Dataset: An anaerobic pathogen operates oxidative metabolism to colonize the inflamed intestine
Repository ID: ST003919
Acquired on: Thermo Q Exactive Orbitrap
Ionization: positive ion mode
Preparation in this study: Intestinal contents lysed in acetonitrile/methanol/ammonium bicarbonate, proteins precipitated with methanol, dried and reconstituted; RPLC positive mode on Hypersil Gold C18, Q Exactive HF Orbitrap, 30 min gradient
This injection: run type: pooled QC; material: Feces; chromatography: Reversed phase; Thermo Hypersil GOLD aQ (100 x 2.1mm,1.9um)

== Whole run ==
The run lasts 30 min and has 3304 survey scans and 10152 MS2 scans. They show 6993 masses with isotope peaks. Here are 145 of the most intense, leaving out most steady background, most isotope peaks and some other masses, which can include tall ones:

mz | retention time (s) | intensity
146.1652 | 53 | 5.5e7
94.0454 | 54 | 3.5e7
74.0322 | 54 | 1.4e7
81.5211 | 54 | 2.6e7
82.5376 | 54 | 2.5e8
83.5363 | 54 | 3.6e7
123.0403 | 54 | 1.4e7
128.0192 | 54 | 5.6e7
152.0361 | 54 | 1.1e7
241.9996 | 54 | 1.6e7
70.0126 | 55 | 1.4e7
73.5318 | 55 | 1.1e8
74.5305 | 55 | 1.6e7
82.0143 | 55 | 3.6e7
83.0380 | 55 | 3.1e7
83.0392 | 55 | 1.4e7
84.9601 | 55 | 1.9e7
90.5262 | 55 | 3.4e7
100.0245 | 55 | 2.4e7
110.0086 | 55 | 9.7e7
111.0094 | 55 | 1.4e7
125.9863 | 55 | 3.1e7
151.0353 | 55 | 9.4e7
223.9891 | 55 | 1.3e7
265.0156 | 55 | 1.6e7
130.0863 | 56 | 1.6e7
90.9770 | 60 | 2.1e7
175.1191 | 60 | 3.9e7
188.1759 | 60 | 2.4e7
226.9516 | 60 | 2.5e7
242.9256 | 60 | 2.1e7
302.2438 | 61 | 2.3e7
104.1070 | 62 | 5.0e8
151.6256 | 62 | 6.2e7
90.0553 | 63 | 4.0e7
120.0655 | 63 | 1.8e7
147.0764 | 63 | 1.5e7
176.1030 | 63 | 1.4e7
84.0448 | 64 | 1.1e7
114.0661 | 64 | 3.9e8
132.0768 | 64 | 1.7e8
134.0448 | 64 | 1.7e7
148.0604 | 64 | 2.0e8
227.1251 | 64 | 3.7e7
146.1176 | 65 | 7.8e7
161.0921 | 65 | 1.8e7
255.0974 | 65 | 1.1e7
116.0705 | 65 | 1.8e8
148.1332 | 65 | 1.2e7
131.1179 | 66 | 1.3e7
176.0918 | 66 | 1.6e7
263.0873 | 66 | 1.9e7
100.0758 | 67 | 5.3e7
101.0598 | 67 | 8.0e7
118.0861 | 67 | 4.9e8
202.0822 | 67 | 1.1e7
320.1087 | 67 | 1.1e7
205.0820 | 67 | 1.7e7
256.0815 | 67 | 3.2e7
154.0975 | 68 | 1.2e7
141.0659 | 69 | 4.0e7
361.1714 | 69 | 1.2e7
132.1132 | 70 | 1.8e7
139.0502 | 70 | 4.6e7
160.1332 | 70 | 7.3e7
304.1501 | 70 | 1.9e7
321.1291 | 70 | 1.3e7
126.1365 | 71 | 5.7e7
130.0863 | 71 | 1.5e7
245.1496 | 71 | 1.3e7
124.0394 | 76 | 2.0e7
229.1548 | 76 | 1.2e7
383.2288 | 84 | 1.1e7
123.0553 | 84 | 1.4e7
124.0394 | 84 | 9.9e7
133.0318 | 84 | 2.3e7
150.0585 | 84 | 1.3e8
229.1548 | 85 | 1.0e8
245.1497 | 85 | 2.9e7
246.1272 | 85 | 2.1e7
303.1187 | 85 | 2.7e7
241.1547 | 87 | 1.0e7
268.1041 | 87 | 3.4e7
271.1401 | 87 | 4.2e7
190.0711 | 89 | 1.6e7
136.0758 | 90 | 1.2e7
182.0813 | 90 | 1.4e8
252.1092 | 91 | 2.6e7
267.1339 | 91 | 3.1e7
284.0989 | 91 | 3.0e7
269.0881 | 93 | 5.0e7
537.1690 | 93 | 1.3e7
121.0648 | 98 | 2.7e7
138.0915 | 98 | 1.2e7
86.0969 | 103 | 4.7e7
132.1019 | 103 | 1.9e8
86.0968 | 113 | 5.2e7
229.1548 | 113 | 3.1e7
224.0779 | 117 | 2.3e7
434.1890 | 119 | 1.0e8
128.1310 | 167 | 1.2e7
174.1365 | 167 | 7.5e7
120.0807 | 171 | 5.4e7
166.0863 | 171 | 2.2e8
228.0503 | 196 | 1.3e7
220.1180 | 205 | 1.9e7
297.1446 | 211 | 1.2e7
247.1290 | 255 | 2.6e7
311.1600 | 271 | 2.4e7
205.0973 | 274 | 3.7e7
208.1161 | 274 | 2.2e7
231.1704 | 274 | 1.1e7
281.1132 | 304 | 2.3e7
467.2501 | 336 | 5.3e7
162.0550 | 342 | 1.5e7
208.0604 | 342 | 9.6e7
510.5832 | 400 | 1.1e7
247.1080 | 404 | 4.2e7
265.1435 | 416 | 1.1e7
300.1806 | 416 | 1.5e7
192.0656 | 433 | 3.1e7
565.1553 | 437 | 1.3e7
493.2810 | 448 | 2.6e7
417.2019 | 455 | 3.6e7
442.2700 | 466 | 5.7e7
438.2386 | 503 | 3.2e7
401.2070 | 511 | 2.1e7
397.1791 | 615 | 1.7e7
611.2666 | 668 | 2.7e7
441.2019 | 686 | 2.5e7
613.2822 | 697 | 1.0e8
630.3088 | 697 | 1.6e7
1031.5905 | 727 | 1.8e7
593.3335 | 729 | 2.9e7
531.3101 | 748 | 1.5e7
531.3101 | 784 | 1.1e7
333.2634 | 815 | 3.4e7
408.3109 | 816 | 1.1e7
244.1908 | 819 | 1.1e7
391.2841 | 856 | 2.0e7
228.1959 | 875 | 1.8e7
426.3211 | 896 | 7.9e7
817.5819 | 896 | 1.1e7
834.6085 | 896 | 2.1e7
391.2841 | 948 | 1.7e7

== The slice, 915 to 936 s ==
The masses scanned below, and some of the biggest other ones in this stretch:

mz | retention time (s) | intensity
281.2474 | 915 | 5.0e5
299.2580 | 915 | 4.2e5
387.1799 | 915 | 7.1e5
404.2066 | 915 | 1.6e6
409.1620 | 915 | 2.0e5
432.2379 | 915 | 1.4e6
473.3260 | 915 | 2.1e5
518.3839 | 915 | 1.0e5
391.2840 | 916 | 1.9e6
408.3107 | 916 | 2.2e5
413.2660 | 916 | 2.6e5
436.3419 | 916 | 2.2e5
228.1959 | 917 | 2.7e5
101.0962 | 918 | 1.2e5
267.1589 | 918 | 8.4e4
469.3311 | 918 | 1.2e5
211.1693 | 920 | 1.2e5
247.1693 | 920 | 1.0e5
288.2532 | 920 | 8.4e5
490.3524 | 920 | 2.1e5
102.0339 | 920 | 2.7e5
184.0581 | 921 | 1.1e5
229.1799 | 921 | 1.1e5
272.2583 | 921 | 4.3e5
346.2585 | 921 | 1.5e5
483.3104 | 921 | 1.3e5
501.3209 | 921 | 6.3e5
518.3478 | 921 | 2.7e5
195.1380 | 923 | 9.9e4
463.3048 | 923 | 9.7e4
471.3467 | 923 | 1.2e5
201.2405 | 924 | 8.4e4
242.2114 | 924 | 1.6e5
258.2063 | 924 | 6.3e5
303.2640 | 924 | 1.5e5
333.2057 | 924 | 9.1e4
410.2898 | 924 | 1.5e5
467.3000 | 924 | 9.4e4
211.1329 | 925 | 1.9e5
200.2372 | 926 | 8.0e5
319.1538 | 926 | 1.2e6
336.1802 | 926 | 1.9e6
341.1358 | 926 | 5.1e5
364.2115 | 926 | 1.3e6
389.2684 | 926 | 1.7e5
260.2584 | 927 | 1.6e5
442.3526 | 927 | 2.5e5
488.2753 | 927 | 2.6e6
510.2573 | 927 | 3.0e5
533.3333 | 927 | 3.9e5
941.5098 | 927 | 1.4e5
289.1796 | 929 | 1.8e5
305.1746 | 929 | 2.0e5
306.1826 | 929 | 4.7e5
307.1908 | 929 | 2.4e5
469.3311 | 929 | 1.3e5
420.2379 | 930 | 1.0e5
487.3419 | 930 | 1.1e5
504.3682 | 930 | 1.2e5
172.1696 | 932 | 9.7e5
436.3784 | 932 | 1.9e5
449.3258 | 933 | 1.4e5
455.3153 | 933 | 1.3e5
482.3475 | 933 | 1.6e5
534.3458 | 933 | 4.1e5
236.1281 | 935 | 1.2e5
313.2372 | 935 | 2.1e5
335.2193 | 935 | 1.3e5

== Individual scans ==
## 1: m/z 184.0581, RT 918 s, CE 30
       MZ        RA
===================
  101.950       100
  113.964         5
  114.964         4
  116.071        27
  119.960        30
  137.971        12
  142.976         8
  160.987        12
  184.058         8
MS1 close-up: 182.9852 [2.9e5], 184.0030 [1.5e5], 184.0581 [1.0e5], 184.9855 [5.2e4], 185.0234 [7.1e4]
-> Likely inorganic or metal-containing ion. Estimated probability 0.80. The spectrum may be mixed.

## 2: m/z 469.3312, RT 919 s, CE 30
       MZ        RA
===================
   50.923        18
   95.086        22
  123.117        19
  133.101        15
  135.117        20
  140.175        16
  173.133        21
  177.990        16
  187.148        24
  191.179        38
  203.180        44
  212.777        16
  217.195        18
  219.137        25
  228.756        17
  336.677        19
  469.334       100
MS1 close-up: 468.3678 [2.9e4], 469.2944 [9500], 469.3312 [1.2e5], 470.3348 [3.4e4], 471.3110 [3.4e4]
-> Ion formula C30H45O4+; adduct and structure open. Estimated probability 0.97.
Peak assignments:
  95.086 C7H11+
  123.117 C9H15+
  133.101 C10H13+
  135.117 C10H15+
  173.133 C13H17+
  187.148 C14H19+
  191.179 C14H23+
  203.180 C15H23+
  217.195 C16H25+
  219.137 C14H19O2+
  469.334 precursor

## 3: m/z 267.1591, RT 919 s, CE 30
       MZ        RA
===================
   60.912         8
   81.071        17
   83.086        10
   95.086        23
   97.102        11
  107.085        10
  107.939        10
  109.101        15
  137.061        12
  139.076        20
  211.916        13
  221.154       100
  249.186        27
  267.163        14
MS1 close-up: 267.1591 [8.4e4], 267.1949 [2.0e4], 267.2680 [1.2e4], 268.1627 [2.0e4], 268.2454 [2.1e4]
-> Ion formula C15H23O4+; adduct and structure open. Estimated probability 0.99.
Peak assignments:
  81.071 C6H9+
  83.086 C6H11+
  95.086 C7H11+
  97.102 C7H13+
  107.085 C8H11+
  109.101 C8H13+
  137.061 C8H9O2+
  139.076 C8H11O2+
  221.154 C14H21O2+ (loss of CH2O2)

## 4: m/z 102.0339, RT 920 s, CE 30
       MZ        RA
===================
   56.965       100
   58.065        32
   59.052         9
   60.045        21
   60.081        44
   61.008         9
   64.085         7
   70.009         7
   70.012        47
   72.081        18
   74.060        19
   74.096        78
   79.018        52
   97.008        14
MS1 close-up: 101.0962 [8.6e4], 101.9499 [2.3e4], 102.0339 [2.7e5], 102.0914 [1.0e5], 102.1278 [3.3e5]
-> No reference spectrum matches. Formula: undetermined. The spectrum may be mixed.

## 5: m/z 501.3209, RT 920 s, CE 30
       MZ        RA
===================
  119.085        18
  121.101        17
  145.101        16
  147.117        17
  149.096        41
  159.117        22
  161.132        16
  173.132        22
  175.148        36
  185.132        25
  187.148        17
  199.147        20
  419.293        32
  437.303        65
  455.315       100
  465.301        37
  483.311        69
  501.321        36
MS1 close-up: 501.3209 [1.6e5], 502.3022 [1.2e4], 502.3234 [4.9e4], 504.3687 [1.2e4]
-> Likely formula C30H44O6 ([M+H]+, ion C30H45O6+). Estimated probability 0.81.
Structure candidates for C30H44O6 [M+H]+, most likely first:
  Diospyric acid a, C=C1CCC2(C(=O)O)CCC3(C)C(=CCC4C5(C)CCC(O)C(C)(C(=O)O)C5CCC43C)C2C1(C)O (7%)
  CC1=C(C)C2C3=CCC4C5(C)CC(O)C(O)C(C)(C(=O)O)C5CCC4(C)C3(C)CCC2C(C(=O)O)C1 (3%)
  none of these (90%)
Peak assignments:
  119.085 C9H11+
  121.101 C9H13+
  145.101 C11H13+
  147.117 C11H15+
  149.096 C10H13O+
  159.117 C12H15+
  161.132 C12H17+
  173.132 C13H17+
  175.148 C13H19+
  185.132 C14H17+
  187.148 C14H19+
  199.147 C15H19+
  455.315 C29H43O4+ (loss of CH2O2)
  465.301 C30H41O4+ (loss of 2 H2O)
  483.311 C30H43O5+ (loss of H2O)
  501.321 precursor

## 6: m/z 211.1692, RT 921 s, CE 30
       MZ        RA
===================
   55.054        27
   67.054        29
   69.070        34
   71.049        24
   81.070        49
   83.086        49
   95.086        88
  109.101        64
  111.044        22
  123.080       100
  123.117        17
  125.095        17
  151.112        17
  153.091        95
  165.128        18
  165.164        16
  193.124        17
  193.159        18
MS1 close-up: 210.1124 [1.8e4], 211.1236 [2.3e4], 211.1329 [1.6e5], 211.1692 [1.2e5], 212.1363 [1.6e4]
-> Ion formula C13H23O2+; adduct and structure open. Estimated probability 1.00.
Peak assignments:
  55.054 C4H7+
  67.054 C5H7+
  69.070 C5H9+
  71.049 C4H7O+
  81.070 C6H9+
  83.086 C6H11+
  95.086 C7H11+
  109.101 C8H13+
  111.044 C6H7O2+
  123.080 C8H11O+ (loss of C5H12O)
  123.117 C9H15+ (loss of C4H8O2)
  125.095 C8H13O+ (loss of C5H10O)
  151.112 C10H15O+ (loss of C3H8O)
  153.091 C9H13O2+ (loss of C4H10)
  165.128 C11H17O+ (loss of C2H6O)
  165.164 C12H21+ (loss of CH2O2)
  193.159 C13H21O+ (loss of H2O)

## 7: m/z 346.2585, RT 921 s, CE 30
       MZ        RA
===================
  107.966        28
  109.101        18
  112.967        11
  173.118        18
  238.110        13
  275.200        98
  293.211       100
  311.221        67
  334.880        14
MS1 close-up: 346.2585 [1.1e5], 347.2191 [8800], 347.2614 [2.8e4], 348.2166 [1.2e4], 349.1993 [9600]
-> Likely formula C18H32O5 ([M+NH4]+, ion C18H36NO5+). Estimated probability 0.97.
Peak assignments:
  109.101 C8H13+
  173.118 C9H17O3+
  275.200 C18H27O2+
  293.211 C18H29O3+ (loss of 2 H2O + NH3)

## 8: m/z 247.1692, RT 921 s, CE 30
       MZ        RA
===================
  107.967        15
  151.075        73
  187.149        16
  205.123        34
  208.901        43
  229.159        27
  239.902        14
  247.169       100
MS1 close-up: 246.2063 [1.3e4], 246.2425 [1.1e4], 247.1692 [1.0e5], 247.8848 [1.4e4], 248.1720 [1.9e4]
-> Ion formula C16H23O2+; adduct and structure open. Estimated probability 0.95.
Peak assignments:
  151.075 C9H11O2+ (loss of C7H12)
  187.149 C14H19+ (loss of C2H4O2)
  205.123 C13H17O2+ (loss of C3H6)
  229.159 C16H21O+ (loss of H2O)
  247.169 precursor

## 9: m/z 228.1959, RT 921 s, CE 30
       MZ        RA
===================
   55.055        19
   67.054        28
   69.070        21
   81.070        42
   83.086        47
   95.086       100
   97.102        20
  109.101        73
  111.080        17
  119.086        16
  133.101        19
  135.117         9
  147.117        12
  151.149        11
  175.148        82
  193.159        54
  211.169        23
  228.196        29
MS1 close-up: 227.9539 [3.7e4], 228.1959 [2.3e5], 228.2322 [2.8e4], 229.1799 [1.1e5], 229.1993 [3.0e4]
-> Ion formula C13H26NO2+; adduct and structure open. Estimated probability 1.00. Likely class: Fatty Acyls.
Peak assignments:
  55.055 C4H7+
  67.054 C5H7+
  69.070 C5H9+
  81.070 C6H9+
  83.086 C6H11+
  95.086 C7H11+
  97.102 C7H13+
  109.101 C8H13+
  111.080 C7H11O+
  119.086 C9H11+
  133.101 C10H13+
  135.117 C10H15+
  147.117 C11H15+
  151.149 C11H19+ (loss of C2H7NO2)
  175.148 C13H19+ (loss of 2 H2O + NH3)
  193.159 C13H21O+ (loss of H2O + NH3)
  211.169 C13H23O2+ (loss of NH3)
  228.196 precursor

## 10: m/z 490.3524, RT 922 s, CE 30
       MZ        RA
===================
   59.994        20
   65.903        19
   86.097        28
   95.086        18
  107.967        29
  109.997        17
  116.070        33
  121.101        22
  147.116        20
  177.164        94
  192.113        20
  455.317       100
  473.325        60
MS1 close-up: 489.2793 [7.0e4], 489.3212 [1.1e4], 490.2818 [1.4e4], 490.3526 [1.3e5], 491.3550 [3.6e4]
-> Ion formula probably C29H48NO5+. Estimated probability 0.83.
Peak assignments:
  86.097 C5H12N+
  95.086 C7H11+
  116.070 C5H10NO2+
  121.101 C9H13+
  147.116 C11H15+
  177.164 C13H21+
  455.317 C29H43O4+ (loss of H2O + NH3)
  473.325 C29H45O5+ (loss of NH3)

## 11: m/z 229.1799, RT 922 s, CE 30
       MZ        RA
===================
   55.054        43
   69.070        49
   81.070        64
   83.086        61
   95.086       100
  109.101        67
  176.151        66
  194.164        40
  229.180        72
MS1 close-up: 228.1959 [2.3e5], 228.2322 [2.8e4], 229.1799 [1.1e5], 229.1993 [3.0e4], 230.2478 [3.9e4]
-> Likely formula C13H24O3 ([M+H]+, ion C13H25O3+). Estimated probability 0.87.
Peak assignments:
  55.054 C4H7+
  69.070 C5H9+
  81.070 C6H9+
  83.086 C6H11+
  95.086 C7H11+
  109.101 C8H13+
  229.180 precursor

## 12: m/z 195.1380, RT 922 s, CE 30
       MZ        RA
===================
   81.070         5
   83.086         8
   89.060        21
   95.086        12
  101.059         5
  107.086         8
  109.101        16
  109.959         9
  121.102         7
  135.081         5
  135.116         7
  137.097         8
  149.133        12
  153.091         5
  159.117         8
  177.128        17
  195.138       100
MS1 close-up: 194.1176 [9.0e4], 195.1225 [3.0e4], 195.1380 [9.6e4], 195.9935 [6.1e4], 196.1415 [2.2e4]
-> Ion formula C12H19O2+; adduct and structure open. Estimated probability 1.00.
Peak assignments:
  81.070 C6H9+
  83.086 C6H11+
  95.086 C7H11+
  101.059 C5H9O2+ (loss of C7H10)
  107.086 C8H11+ (loss of C4H8O2)
  109.101 C8H13+ (loss of C4H6O2)
  121.102 C9H13+ (loss of C3H6O2)
  135.081 C9H11O+ (loss of C3H8O)
  135.116 C10H15+ (loss of C2H4O2)
  137.097 C9H13O+ (loss of C3H6O)
  149.133 C11H17+ (loss of CH2O2)
  153.091 C9H13O2+ (loss of C3H6)
  159.117 C12H15+ (loss of 2 H2O)
  177.128 C12H17O+ (loss of H2O)
  195.138 precursor

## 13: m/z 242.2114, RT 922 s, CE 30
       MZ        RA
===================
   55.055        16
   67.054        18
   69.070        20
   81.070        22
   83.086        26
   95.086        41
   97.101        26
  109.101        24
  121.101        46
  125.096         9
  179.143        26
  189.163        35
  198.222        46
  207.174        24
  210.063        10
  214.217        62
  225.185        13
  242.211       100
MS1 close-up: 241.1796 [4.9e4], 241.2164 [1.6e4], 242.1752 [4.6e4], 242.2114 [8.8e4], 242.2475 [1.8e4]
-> Ion formula C14H28NO2+; adduct and structure open. Estimated probability 0.99.
Peak assignments:
  55.055 C4H7+
  67.054 C5H7+
  69.070 C5H9+
  81.070 C6H9+
  83.086 C6H11+
  95.086 C7H11+
  97.101 C7H13+
  109.101 C8H13+
  121.101 C9H13+
  125.096 C8H13O+
  179.143 C12H19O+
  189.163 C14H21+ (loss of 2 H2O + NH3)
  198.222 C13H28N+ (loss of CO2)
  207.174 C14H23O+ (loss of H2O + NH3)
  214.217 C13H28NO+ (loss of CO)
  225.185 C14H25O2+ (loss of NH3)
  242.211 precursor

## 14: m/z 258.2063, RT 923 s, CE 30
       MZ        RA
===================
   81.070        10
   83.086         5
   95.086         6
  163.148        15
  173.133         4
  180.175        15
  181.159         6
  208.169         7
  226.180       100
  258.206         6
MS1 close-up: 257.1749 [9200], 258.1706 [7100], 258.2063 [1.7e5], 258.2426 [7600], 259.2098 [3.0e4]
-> Likely formula C14H27NO3 ([M+H]+, ion C14H28NO3+). Estimated probability 0.97. Likely class: Fatty Acyls.
Structure candidates for C14H27NO3 [M+H]+, most likely first:
  COC(=O)CCCCCCCCCCCC(N)=O (in silico) (9%)
  14-amino-14-oxotetradecanoic acid, NC(=O)CCCCCCCCCCCCC(=O)O (in silico) (3%)
  none of these (88%)
Peak assignments:
  81.070 C6H9+
  83.086 C6H11+
  95.086 C7H11+
  163.148 C12H19+
  173.133 C13H17+
  180.175 C12H22N+ (loss of C2H6O3)
  181.159 C12H21O+ (loss of C2H7NO2)
  208.169 C13H22NO+
  226.180 C13H24NO2+ (loss of CH4O)
  258.206 precursor

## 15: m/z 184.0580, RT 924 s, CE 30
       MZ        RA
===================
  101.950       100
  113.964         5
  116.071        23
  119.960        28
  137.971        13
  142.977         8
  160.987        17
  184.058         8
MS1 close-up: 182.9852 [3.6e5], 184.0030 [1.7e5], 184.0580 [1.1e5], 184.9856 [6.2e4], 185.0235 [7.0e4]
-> Likely inorganic or metal-containing ion. Estimated probability 0.80. The spectrum may be mixed.

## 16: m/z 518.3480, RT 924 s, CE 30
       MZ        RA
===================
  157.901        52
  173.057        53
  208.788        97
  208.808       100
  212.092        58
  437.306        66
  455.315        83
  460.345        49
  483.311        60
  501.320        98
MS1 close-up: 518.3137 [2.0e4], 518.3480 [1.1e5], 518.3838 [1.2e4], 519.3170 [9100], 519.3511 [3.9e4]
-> Comes out with scan 5, and the two masses fit one molecule, C30H44O6, as [M+H]+ there and [M+NH4]+ here. That would make the ion C30H48NO6+.
Peak assignments:
  212.092 C10H14NO4+
  437.306 C29H41O3+
  455.315 C29H43O4+ (loss of CH5NO2)
  483.311 C30H43O5+ (loss of H2O + NH3)
  501.320 C30H45O6+ (loss of NH3)

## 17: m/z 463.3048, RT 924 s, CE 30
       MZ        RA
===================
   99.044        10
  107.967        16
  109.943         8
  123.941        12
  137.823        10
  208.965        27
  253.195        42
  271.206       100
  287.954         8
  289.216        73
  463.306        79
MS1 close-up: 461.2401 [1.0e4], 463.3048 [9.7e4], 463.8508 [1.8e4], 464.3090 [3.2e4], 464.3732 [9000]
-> Likely formula C27H42O6 ([M+H]+, ion C27H43O6+). Estimated probability 0.94.
Peak assignments:
  99.044 C5H7O2+
  253.195 C19H25+
  271.206 C19H27O+
  289.216 C19H29O2+
  463.306 precursor

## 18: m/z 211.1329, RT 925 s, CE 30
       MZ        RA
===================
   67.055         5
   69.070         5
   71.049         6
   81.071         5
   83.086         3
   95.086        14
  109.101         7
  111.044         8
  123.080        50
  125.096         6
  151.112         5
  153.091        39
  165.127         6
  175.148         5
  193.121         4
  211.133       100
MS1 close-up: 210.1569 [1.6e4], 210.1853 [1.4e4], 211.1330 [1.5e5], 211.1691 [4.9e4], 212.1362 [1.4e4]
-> Likely formula C12H18O3 ([M+H]+, ion C12H19O3+). Estimated probability 0.80.
Peak assignments:
  67.055 C5H7+
  69.070 C5H9+
  71.049 C4H7O+
  81.071 C6H9+
  83.086 C6H11+
  95.086 C7H11+
  109.101 C8H13+
  111.044 C6H7O2+
  123.080 C8H11O+ (loss of C4H8O2)
  125.096 C8H13O+ (loss of C4H6O2)
  151.112 C10H15O+ (loss of C2H4O2)
  153.091 C9H13O2+ (loss of C3H6O)
  165.127 C11H17O+ (loss of CH2O2)
  211.133 precursor

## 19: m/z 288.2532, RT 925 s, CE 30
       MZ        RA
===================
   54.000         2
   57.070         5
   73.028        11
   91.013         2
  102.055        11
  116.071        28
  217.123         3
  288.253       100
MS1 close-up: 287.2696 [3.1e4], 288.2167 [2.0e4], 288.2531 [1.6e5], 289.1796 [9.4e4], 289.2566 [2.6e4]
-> Ion formula C16H34NO3+; adduct and structure open. Estimated probability 0.99.
Peak assignments:
  57.070 C4H9+
  73.028 C3H5O2+
  102.055 C4H8NO2+
  116.071 C5H10NO2+
  288.253 precursor

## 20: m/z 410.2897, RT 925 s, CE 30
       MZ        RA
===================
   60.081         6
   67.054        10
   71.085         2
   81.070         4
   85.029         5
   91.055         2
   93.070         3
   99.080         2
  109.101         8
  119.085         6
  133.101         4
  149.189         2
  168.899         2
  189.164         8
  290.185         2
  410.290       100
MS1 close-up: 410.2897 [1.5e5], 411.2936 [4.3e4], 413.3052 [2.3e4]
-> CAR 16:3;O, C23H39NO5, [M+H]+; acylcarnitine by its class-specific fragments. Only the carbons, unsaturation and extra oxygens of the chain are known.
Peak assignments:
  60.081 C3H10N+
  67.054 C5H7+
  71.085 C5H11+
  81.070 C6H9+
  85.029 C4H5O2+
  91.055 C7H7+
  93.070 C7H9+
  99.080 C6H11O+
  109.101 C8H13+
  119.085 C9H11+
  133.101 C10H13+
  189.164 C14H21+
  410.290 precursor

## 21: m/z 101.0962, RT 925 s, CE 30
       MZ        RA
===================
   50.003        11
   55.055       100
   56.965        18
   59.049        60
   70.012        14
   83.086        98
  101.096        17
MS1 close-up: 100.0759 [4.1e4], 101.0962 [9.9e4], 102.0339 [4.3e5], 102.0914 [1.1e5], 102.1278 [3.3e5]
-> Likely formula C6H12O ([M+H]+, ion C6H13O+). Estimated probability 0.87.
Structure candidates for C6H12O [M+H]+, most likely first:
  Ethyl isopropyl ketone, CCC(=O)C(C)C (12%)
  Methyl isobutyl ketone, CC(=O)CC(C)C (3%)
  none of these (85%)
Peak assignments:
  55.055 C4H7+ (loss of C2H6O)
  59.049 C3H7O+ (loss of C3H6)
  83.086 C6H11+ (loss of H2O)
  101.096 precursor

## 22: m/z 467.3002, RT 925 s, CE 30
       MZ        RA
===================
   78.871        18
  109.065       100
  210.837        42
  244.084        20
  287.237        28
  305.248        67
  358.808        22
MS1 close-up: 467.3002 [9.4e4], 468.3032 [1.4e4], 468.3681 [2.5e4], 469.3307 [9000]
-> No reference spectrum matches. Formula: undetermined. Mass differences fit C6H10O5 to 305.248, C6H12O6 to 287.237. Small ions: 109.065 C7H9O+.

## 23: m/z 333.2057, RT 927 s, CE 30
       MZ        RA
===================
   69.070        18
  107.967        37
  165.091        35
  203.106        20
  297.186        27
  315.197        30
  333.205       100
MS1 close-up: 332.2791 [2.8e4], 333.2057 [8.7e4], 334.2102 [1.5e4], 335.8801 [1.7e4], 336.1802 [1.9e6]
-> Likely formula C20H28O4 ([M+H]+, ion C20H29O4+). Estimated probability 0.71.
Peak assignments:
  69.070 C5H9+
  165.091 C10H13O2+
  203.106 C13H15O2+
  297.186 C20H25O2+ (loss of 2 H2O)
  333.205 precursor

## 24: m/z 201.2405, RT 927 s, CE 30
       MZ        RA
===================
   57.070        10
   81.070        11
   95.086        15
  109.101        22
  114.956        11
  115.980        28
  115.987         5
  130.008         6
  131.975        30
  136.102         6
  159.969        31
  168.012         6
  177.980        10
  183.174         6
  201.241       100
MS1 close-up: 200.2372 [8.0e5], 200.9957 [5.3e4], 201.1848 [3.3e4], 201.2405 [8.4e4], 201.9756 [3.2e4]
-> Ion formula C13H30N+; adduct and structure open. What was isolated is the M+1 isotope of that ion. The spectrum may be mixed.

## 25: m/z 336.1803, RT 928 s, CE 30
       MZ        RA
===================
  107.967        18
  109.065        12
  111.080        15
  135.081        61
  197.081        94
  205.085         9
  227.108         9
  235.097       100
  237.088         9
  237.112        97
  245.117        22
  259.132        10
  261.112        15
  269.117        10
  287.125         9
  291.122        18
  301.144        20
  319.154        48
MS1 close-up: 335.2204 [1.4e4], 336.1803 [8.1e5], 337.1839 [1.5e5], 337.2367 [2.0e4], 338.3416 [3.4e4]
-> Likely formula C18H22O5 ([M+NH4]+, ion C18H26NO5+). Estimated probability 0.86.
Structure candidates for C18H22O5 [M+NH4]+, most likely first:
  COc1c(O)c(C)c2c(c1OC)OC(C)(CC=CC(C)=O)C=C2 (in silico) (11%)
  none of these (89%)
Peak assignments:
  109.065 C7H9O+
  111.080 C7H11O+
  135.081 C9H11O+
  197.081 C10H13O4+
  235.097 C13H15O4+
  237.112 C13H17O4+ (loss of C5H9NO)
  245.117 C15H17O3+ (loss of C3H9NO2)
  261.112 C15H17O4+ (loss of C3H9NO)
  269.117 C17H17O3+
  301.144 C18H21O4+ (loss of H2O + NH3)
  319.154 C18H23O5+ (loss of NH3)

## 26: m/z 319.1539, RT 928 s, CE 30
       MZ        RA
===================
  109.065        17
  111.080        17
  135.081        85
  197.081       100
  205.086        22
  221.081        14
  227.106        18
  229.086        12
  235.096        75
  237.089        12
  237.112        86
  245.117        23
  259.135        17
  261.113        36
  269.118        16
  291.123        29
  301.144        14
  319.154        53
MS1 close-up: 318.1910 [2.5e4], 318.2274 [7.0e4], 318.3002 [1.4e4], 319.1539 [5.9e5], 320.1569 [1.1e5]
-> Comes out with scan 25, and together they fit one molecule, C18H22O5, as [M+NH4]+ there and [M+H]+ here. So this ion is probably C18H23O5+.
Peak assignments:
  109.065 C7H9O+
  111.080 C7H11O+
  135.081 C9H11O+
  197.081 C10H13O4+
  205.086 C12H13O3+
  221.081 C12H13O4+ (loss of C6H10O)
  227.106 C15H15O2+ (loss of C3H8O3)
  229.086 C14H13O3+ (loss of C4H10O2)
  235.096 C13H15O4+ (loss of C5H8O)
  237.112 C13H17O4+ (loss of C5H6O)
  245.117 C15H17O3+ (loss of C3H6O2)
  261.113 C15H17O4+ (loss of C3H6O)
  269.118 C17H17O3+
  291.123 C16H19O5+ (loss of C2H4)
  301.144 C18H21O4+ (loss of H2O)
  319.154 precursor

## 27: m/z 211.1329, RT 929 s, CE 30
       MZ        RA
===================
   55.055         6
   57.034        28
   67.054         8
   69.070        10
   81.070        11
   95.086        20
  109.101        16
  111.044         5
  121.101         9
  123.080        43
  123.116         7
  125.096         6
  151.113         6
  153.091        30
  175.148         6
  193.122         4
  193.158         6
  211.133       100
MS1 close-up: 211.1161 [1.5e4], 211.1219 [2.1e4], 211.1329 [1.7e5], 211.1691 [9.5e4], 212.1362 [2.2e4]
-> Ion formula C12H19O3+; adduct and structure open. Estimated probability 0.99.
Peak assignments:
  55.055 C4H7+
  57.034 C3H5O+
  67.054 C5H7+
  69.070 C5H9+
  81.070 C6H9+
  95.086 C7H11+
  109.101 C8H13+
  111.044 C6H7O2+
  121.101 C9H13+ (loss of C3H6O3)
  123.080 C8H11O+ (loss of C4H8O2)
  123.116 C9H15+ (loss of C3H4O3)
  125.096 C8H13O+ (loss of C4H6O2)
  151.113 C10H15O+ (loss of C2H4O2)
  153.091 C9H13O2+ (loss of C3H6O)
  193.122 C12H17O2+ (loss of H2O)
  211.133 precursor

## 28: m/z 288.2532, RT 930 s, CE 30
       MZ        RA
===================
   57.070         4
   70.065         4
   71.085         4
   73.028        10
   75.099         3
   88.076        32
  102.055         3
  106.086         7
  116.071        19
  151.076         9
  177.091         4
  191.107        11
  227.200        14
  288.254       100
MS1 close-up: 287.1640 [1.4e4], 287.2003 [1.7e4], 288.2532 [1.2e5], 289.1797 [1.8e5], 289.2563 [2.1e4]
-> Likely formula C16H33NO3 ([M+H]+, ion C16H34NO3+). Estimated probability 0.82. Likely class: Carboxylic acids and derivatives.
Peak assignments:
  57.070 C4H9+
  70.065 C4H8N+
  71.085 C5H11+
  73.028 C3H5O2+
  88.076 C4H10NO+
  102.055 C4H8NO2+
  106.086 C4H12NO2+
  116.071 C5H10NO2+
  227.200 C14H27O2+ (loss of C2H7NO)
  288.254 precursor

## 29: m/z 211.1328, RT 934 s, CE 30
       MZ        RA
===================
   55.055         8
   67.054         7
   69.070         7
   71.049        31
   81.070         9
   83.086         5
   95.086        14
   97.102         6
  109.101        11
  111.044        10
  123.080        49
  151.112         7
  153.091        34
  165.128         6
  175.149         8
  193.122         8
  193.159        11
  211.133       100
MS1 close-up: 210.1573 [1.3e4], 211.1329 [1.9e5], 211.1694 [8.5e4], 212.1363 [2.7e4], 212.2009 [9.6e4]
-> Ion formula C12H19O3+; adduct and structure open. Estimated probability 1.00.
Peak assignments:
  55.055 C4H7+
  67.054 C5H7+
  69.070 C5H9+
  71.049 C4H7O+
  81.070 C6H9+
  83.086 C6H11+
  95.086 C7H11+
  97.102 C7H13+
  109.101 C8H13+
  111.044 C6H7O2+
  123.080 C8H11O+ (loss of C4H8O2)
  151.112 C10H15O+ (loss of C2H4O2)
  153.091 C9H13O2+ (loss of C3H6O)
  165.128 C11H17O+ (loss of CH2O2)
  193.122 C12H17O2+ (loss of H2O)
  211.133 precursor

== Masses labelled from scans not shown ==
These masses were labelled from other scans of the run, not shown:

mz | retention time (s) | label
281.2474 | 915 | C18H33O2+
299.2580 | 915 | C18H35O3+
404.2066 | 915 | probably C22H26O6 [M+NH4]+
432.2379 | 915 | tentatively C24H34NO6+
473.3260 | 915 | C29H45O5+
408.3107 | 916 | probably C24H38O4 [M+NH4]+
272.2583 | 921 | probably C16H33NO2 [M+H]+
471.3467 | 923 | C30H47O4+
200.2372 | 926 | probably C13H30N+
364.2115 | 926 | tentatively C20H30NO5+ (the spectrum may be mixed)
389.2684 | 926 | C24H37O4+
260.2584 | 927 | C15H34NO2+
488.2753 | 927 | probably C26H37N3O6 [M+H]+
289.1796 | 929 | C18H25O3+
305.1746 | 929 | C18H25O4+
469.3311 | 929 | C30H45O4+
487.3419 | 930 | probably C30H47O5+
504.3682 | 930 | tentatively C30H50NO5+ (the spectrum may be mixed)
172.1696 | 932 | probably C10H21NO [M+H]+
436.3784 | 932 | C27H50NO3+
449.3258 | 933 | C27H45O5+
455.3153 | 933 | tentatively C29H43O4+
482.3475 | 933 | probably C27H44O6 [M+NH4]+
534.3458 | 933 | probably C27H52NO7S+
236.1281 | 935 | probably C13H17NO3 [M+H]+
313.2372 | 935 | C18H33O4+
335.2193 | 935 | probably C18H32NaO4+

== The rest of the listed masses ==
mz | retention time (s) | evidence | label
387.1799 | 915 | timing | probably [M+H]+ of the molecule that gives 404.2066 (C22H26O6)
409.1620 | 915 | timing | probably [M+Na]+ of the molecule that gives 404.2066 (C22H26O6)
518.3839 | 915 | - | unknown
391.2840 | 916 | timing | probably [M+H]+ of the molecule that gives 408.3107 (C24H38O4)
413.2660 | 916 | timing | probably [M+Na]+ of the molecule that gives 408.3107 (C24H38O4)
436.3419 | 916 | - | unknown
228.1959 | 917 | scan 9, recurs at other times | C13H26NO2+ (perhaps background, or a peak's tail)
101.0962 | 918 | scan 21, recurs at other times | probably C6H12O [M+H]+ (perhaps background, or a peak's tail)
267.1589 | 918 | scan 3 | C15H23O4+
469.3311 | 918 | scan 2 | C30H45O4+
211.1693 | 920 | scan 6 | C13H23O2+
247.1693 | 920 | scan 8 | C16H23O2+
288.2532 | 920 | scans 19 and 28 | probably C16H33NO3 [M+H]+
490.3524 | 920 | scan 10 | tentatively C29H48NO5+
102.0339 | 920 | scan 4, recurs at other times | unknown (perhaps background, or a peak's tail)
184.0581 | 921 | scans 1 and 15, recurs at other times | probably an inorganic or metal-containing ion (perhaps background, or a peak's tail)
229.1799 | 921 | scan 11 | probably C13H24O3 [M+H]+
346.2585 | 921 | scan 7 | probably C18H32O5 [M+NH4]+
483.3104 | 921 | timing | probably [M+H-H2O]+ of the molecule that gives 501.3209 (C30H44O6)
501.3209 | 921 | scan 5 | probably C30H44O6 [M+H]+
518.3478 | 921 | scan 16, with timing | probably [M+NH4]+ of the molecule that gives 501.3209 (C30H44O6)
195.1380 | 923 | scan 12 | C12H19O2+
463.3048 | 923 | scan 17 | probably C27H42O6 [M+H]+
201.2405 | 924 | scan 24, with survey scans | probably an isotope peak of 200.2372
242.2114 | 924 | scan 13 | C14H28NO2+
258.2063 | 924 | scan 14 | probably C14H27NO3 [M+H]+
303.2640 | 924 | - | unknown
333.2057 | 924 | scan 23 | probably C20H28O4 [M+H]+
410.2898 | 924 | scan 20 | CAR 16:3;O, C23H39NO5 [M+H]+
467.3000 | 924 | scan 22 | unknown
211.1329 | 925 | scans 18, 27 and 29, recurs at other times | probably C12H18O3 [M+H]+ (perhaps background, or a peak's tail)
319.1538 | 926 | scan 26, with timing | probably [M+H]+ of the molecule that gives 336.1802 (C18H22O5)
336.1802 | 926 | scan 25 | probably C18H22O5 [M+NH4]+
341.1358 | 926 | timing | probably [M+Na]+ of the molecule that gives 336.1802 (C18H22O5)
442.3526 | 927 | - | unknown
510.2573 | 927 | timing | probably [M+Na]+ of the molecule that gives 488.2753 (C26H37N3O6)
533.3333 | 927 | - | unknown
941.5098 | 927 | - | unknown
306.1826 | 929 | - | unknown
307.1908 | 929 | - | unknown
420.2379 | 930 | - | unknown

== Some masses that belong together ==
- At 915 s, 3 masses probably come from one molecule, C22H26O6: 404.2066 [M+NH4]+, 387.1799 [M+H]+ and 409.1620 [M+Na]+.
- At 916 s, 3 masses probably come from one molecule, C24H38O4: 408.3107 [M+NH4]+, 391.2840 [M+H]+ and 413.2660 [M+Na]+.
- At 921 s, 3 masses probably come from one molecule, C30H44O6: 501.3209 [M+H]+, 518.3478 [M+NH4]+ and 483.3104 [M+H-H2O]+.
- At 926 s, 3 masses probably come from one molecule, C18H22O5: 336.1802 [M+NH4]+, 319.1538 [M+H]+ and 341.1358 [M+Na]+.
- At 927 s, 2 masses probably come from one molecule, C26H37N3O6: 488.2753 [M+H]+ and 510.2573 [M+Na]+.